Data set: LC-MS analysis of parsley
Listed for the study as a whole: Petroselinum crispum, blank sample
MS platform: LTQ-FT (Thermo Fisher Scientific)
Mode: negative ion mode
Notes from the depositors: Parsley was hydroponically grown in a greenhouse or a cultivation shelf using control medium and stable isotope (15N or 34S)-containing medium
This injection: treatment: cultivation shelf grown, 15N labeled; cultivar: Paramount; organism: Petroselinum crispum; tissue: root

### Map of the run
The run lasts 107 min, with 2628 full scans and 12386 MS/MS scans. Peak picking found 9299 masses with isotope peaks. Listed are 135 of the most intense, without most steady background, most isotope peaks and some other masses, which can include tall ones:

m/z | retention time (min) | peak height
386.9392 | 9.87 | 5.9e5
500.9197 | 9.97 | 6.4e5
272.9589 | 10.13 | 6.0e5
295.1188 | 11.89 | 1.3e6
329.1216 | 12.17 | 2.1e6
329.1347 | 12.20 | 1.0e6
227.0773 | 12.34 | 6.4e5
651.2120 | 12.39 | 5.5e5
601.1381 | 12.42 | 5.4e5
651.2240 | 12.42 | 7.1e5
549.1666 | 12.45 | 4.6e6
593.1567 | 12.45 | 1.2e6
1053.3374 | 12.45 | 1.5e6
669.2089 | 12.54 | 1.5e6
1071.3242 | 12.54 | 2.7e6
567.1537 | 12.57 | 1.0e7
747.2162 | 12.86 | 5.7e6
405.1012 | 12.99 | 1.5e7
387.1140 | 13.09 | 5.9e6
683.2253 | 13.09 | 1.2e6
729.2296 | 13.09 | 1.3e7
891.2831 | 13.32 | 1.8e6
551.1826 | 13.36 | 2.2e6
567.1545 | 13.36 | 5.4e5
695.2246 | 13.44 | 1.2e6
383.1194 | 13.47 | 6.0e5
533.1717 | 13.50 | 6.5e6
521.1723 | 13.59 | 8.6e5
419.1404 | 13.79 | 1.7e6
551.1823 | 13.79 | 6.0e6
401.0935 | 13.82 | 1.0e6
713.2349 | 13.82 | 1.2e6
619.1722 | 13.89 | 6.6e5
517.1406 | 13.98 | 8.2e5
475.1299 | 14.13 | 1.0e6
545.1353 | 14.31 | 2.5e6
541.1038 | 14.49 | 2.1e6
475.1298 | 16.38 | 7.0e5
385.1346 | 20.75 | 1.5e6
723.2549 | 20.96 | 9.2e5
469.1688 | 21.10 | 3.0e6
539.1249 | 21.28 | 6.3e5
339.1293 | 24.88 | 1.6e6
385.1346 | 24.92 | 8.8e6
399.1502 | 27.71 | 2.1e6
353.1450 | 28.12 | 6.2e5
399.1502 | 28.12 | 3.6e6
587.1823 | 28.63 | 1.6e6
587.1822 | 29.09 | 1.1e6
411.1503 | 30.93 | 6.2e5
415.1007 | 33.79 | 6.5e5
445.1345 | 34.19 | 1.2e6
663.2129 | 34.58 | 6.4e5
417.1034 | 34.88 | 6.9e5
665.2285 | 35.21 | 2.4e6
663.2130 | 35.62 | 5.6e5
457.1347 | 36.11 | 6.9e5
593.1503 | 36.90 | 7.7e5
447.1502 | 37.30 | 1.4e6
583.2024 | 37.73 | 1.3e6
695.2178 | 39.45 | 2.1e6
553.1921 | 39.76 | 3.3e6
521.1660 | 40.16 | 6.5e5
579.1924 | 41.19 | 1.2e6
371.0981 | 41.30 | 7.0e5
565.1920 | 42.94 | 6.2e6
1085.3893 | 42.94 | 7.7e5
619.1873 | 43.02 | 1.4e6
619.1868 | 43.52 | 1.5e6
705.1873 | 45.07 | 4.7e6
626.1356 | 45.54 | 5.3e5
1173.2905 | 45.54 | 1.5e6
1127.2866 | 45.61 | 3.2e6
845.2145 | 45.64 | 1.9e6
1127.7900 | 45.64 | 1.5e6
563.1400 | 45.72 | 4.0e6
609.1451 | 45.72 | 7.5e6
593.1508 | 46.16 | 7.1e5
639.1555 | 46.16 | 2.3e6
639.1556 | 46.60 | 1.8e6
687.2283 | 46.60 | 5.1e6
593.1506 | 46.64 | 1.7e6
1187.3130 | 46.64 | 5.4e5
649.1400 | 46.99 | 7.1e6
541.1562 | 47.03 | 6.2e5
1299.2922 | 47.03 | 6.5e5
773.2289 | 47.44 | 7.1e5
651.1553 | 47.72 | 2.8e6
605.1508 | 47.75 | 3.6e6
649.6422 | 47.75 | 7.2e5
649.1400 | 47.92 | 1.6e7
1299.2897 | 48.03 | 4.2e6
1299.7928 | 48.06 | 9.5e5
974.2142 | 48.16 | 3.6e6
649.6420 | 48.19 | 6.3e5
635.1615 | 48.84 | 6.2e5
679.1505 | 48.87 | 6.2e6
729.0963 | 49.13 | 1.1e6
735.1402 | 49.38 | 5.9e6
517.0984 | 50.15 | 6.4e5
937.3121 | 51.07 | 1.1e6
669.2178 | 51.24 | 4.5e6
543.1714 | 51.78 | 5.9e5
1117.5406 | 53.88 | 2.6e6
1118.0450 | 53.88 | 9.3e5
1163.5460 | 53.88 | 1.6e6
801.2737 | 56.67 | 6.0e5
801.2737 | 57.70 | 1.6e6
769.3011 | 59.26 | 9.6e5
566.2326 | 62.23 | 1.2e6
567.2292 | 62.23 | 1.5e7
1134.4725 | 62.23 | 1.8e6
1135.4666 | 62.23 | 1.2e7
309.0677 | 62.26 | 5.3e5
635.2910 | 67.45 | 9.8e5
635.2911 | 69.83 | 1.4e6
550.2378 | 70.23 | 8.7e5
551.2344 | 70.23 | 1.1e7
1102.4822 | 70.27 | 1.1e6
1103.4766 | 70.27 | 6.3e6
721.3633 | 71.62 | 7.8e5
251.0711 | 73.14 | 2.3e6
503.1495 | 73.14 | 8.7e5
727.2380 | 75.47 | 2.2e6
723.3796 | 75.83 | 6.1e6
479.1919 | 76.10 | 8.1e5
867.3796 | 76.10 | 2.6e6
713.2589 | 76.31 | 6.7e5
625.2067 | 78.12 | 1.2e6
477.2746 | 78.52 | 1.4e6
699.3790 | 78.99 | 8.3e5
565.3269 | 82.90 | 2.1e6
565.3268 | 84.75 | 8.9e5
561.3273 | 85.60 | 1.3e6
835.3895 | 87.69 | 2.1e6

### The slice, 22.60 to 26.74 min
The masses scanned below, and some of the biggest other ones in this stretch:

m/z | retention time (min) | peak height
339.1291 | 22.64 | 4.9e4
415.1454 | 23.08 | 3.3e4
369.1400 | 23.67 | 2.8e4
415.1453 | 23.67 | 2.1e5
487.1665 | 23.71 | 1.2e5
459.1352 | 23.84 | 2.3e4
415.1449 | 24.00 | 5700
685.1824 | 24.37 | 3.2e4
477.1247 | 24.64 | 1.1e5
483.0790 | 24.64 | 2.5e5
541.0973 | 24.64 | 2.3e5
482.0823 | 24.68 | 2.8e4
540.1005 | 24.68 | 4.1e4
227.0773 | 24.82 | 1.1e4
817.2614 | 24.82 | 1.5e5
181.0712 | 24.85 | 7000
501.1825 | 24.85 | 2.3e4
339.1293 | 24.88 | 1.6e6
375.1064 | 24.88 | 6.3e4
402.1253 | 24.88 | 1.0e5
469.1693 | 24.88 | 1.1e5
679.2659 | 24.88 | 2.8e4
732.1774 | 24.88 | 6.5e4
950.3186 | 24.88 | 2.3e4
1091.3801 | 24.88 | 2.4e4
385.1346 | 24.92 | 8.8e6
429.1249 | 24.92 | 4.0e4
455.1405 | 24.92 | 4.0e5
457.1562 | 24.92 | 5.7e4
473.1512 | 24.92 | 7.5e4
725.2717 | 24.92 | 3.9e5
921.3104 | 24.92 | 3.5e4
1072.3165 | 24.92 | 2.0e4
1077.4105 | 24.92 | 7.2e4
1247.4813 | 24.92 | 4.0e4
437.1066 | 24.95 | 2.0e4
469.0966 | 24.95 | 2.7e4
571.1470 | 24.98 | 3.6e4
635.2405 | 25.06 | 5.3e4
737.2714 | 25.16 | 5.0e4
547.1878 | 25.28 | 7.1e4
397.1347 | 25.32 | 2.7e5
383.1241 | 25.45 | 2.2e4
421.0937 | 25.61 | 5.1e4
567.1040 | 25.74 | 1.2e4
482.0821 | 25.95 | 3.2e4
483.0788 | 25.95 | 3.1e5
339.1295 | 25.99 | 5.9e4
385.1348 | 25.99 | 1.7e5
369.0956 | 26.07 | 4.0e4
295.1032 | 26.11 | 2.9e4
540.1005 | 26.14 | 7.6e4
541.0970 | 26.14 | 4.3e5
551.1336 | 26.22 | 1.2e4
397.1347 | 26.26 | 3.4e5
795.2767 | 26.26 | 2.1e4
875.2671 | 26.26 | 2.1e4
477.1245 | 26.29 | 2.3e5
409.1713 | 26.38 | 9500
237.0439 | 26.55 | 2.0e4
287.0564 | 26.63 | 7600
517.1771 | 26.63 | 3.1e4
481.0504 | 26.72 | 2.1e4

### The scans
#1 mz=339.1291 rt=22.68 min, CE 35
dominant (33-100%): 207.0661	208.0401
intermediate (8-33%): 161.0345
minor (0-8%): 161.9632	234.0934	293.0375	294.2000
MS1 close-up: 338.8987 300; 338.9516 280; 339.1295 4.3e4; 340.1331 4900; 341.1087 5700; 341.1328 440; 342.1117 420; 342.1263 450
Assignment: Ion formula probably C13H23O10-. A better scan would help confirm this. Confidence 0.71.
Annotated peaks: 207.0661: C11H11O4-

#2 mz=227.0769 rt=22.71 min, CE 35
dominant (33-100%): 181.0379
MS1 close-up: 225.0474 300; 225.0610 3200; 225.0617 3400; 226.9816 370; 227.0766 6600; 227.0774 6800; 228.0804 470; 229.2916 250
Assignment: Ion formula probably C7H15O8-. This ion alone may not settle the call. Much of the strong signal is not assigned to this ion. The spectrum may be mixed.

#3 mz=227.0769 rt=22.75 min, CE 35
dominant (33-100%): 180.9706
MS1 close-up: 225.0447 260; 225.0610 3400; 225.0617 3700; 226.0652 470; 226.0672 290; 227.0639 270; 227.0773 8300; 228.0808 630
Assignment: Ion formula probably C7H15O8-. This ion alone may not settle the call. Much of the strong signal is not assigned to this ion.

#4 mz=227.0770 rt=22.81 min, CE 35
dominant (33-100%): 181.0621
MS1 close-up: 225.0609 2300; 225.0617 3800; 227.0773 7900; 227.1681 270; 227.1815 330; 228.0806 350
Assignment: Ion formula probably C7H15O8-. This ion alone may not settle the call. Much of the strong signal is not assigned to this ion.

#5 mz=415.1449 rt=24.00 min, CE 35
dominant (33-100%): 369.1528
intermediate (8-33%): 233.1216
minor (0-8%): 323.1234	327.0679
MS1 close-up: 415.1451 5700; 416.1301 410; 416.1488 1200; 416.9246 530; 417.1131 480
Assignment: Formula candidates: C28H19N2O2-, score 0.55; C20H23N4O4S-, score 0.28. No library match.

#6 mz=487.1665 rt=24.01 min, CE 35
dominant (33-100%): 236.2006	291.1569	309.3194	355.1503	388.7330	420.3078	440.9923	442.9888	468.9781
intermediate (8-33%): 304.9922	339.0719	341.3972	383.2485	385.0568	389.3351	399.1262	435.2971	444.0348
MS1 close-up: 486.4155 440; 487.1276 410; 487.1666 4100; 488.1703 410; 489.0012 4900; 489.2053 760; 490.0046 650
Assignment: Ion formula probably C18H31O15-. Much of the strong signal is not assigned to this ion.

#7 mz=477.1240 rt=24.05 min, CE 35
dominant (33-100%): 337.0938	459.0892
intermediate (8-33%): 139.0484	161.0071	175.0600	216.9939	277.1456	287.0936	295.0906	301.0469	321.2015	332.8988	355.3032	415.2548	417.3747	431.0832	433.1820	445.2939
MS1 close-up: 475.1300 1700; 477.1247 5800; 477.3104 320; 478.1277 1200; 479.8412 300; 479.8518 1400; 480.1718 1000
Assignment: Mass differences fit C2H6O to 431.0832. Formula candidates: C13H26N4O13P-, score 0.14. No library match.

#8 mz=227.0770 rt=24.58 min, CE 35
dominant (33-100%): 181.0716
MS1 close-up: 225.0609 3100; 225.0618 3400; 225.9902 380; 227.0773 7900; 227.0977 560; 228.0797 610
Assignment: The ion is C7H15O8-. Confidence 1.00.
Annotated peaks: 181.0716: C6H13O6- (CH2O2 lost)

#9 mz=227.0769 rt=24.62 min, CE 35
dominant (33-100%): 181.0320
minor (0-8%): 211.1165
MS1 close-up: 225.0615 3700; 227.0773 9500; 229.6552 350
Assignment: The ion is C7H15O8-. A better scan would help confirm this. Much of the strong signal is not assigned to this ion.

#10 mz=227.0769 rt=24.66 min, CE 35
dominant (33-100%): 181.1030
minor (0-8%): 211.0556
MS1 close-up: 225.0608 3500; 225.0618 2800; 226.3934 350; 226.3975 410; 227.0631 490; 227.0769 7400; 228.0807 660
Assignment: The ion is C7H15O8-. A better scan would help confirm this. Much of the strong signal is not assigned to this ion.

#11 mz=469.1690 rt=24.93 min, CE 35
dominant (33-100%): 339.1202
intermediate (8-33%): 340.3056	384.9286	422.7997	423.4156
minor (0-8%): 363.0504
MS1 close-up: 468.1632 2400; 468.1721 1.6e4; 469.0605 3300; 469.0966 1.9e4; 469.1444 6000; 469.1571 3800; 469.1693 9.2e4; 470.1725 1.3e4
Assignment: Formula candidates: C26H29O6S-, score 0.11. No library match.

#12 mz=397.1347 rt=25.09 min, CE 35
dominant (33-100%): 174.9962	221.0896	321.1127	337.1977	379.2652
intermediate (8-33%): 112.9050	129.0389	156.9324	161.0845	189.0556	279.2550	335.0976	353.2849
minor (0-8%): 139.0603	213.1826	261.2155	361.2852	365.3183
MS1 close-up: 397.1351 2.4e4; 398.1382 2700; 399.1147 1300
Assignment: Ion formula probably C15H25O12-. Much of the strong signal is not assigned to this ion.

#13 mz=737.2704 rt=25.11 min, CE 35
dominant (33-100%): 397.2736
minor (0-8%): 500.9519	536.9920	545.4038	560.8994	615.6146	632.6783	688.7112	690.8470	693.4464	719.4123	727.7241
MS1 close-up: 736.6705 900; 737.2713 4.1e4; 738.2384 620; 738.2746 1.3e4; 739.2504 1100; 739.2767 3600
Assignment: Formula candidates: C41H41N2O11-, score 0.22; C28H49O22-, score 0.19. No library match.

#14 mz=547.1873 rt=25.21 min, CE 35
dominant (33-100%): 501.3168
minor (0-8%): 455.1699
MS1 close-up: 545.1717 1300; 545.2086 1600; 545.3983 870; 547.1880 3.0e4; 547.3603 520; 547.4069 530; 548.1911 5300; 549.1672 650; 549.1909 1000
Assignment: Ion formula probably C20H35O17-. Much of the strong signal is not assigned to this ion.

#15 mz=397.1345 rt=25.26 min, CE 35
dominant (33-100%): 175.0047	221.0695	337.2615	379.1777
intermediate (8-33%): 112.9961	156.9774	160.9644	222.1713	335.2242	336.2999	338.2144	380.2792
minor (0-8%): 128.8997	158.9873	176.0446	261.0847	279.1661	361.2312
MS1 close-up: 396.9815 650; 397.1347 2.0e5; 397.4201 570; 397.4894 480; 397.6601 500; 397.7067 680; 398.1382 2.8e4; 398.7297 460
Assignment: Ion formula probably C15H25O12-. Much of the strong signal is not assigned to this ion.

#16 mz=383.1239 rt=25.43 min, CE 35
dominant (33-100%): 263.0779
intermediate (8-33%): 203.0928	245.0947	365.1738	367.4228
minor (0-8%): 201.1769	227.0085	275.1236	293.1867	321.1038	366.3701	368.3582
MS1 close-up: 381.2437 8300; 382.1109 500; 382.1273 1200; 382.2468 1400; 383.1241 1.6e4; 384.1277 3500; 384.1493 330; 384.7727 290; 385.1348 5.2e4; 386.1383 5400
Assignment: Formula: undetermined. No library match.

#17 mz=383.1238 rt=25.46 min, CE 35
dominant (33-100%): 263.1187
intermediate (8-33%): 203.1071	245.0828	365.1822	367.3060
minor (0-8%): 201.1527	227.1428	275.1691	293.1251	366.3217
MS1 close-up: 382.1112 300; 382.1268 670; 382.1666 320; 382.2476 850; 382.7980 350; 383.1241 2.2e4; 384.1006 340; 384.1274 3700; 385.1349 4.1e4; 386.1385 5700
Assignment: Formula candidates: C20H19N2O6-, score 0.26. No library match.

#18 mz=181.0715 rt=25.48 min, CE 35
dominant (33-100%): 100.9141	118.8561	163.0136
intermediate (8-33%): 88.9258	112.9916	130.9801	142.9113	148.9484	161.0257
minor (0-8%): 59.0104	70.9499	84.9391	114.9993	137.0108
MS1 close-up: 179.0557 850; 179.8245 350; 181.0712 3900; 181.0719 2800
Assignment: This mass peaks at the same time as that of scan 8, whose fragments include this mass, so it may be a piece broken off in the ion source. Without that clue: Ion formula probably C6H13O6-. Much of the strong signal is not assigned to this ion.

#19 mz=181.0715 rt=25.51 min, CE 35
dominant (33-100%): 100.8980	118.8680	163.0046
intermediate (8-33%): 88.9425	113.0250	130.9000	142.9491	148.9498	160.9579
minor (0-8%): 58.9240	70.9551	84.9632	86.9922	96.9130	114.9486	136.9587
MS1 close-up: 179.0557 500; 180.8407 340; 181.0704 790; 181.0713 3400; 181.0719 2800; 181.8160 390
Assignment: This mass peaks at the same time as that of scan 8, whose fragments include this mass, so it may be a piece broken off in the ion source. Without that clue: Ion formula probably C6H13O6-. Much of the strong signal is not assigned to this ion. The spectrum may be mixed.

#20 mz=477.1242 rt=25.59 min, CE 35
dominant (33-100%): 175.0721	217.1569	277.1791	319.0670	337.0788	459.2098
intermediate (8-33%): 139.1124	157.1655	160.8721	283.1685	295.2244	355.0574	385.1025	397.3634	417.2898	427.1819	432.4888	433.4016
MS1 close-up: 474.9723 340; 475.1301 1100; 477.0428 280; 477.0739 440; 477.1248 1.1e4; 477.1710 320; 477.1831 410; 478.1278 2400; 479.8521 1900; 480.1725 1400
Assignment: Ion formula probably C19H25O14-. Much of the strong signal is not assigned to this ion.

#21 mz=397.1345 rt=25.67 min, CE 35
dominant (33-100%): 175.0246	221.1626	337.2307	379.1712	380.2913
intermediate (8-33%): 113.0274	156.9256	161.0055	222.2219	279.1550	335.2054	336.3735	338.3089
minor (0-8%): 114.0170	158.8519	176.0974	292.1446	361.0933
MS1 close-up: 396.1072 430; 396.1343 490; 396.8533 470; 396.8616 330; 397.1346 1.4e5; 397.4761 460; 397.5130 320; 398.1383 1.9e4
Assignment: Ion formula probably C15H25O12-. Much of the strong signal is not assigned to this ion.

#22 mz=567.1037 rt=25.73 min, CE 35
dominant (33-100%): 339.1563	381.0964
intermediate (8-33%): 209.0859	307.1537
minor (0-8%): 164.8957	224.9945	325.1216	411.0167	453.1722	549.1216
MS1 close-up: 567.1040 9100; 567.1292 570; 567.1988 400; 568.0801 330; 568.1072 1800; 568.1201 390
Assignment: Formula candidates: C22H23N4O12S-, score 0.21. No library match.

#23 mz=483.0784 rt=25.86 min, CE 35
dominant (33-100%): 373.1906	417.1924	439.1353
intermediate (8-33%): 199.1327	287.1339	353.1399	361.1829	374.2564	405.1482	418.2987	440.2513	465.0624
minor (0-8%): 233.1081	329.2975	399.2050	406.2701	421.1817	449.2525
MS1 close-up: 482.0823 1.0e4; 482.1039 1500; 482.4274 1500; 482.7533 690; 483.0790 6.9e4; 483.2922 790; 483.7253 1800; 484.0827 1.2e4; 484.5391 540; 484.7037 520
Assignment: Ion formula probably C20H19O14-. Much of the strong signal is not assigned to this ion.

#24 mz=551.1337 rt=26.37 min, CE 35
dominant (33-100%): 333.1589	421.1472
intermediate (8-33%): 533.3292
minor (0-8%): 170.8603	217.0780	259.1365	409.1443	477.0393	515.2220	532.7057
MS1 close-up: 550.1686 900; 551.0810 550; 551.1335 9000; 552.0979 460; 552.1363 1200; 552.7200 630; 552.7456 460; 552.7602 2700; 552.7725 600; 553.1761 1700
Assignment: Formula candidates: C24H27N2O11S-, score 0.11. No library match.

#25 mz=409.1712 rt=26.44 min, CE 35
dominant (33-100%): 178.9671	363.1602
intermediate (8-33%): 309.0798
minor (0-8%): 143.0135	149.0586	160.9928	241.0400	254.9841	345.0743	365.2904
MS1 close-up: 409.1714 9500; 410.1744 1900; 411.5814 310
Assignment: Ion formula probably C17H29O11-.

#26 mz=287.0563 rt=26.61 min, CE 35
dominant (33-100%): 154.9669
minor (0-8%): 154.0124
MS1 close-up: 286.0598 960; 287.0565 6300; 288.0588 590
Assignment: Reads as inorganic or metal-containing ion. Confidence 0.65.

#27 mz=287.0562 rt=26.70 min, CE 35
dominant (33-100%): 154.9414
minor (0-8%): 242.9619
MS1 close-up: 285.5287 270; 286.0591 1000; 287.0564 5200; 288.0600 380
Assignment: Reads as inorganic or metal-containing ion. Confidence 0.65.

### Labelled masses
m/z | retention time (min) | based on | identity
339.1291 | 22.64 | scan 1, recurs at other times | tentatively C13H23O10- (perhaps background, or a peak's tail)
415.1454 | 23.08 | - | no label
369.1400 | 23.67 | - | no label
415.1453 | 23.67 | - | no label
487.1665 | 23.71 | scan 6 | tentatively C18H31O15- (the spectrum may be mixed)
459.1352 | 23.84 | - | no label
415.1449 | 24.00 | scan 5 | no label
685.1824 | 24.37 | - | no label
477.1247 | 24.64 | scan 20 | tentatively C19H25O14- (the spectrum may be mixed)
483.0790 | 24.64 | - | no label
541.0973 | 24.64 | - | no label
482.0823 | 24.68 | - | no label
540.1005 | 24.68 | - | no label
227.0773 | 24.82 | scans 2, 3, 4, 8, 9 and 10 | tentatively C7H15O8- (the spectrum may be mixed)
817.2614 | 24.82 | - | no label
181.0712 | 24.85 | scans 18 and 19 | tentatively C6H13O6- (the spectrum may be mixed)
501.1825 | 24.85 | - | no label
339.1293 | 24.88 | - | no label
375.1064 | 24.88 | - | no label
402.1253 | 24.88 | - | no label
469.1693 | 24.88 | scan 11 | no label
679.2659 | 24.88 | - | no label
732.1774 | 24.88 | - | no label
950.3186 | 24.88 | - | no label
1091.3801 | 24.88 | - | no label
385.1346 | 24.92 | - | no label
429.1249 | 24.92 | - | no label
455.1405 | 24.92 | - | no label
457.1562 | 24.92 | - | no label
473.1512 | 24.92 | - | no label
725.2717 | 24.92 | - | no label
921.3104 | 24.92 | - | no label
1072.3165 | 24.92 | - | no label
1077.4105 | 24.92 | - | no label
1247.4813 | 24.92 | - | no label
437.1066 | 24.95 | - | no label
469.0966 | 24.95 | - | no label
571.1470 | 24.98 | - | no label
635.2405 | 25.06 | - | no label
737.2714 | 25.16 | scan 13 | no label
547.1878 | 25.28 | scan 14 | tentatively C20H35O17- (the spectrum may be mixed)
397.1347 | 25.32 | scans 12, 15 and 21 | tentatively C15H25O12- (the spectrum may be mixed)
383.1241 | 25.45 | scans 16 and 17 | no label
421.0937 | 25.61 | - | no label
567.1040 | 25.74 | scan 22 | no label
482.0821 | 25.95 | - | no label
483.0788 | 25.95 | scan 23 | tentatively C20H19O14- (the spectrum may be mixed)
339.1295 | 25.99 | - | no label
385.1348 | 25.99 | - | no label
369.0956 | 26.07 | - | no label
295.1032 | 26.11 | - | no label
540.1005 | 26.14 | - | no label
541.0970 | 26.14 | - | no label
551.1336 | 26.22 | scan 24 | no label
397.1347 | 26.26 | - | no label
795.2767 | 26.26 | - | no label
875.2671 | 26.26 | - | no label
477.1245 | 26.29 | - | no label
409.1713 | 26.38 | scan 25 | tentatively C17H29O11-
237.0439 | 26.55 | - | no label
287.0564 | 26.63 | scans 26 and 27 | probably an inorganic or metal-containing ion
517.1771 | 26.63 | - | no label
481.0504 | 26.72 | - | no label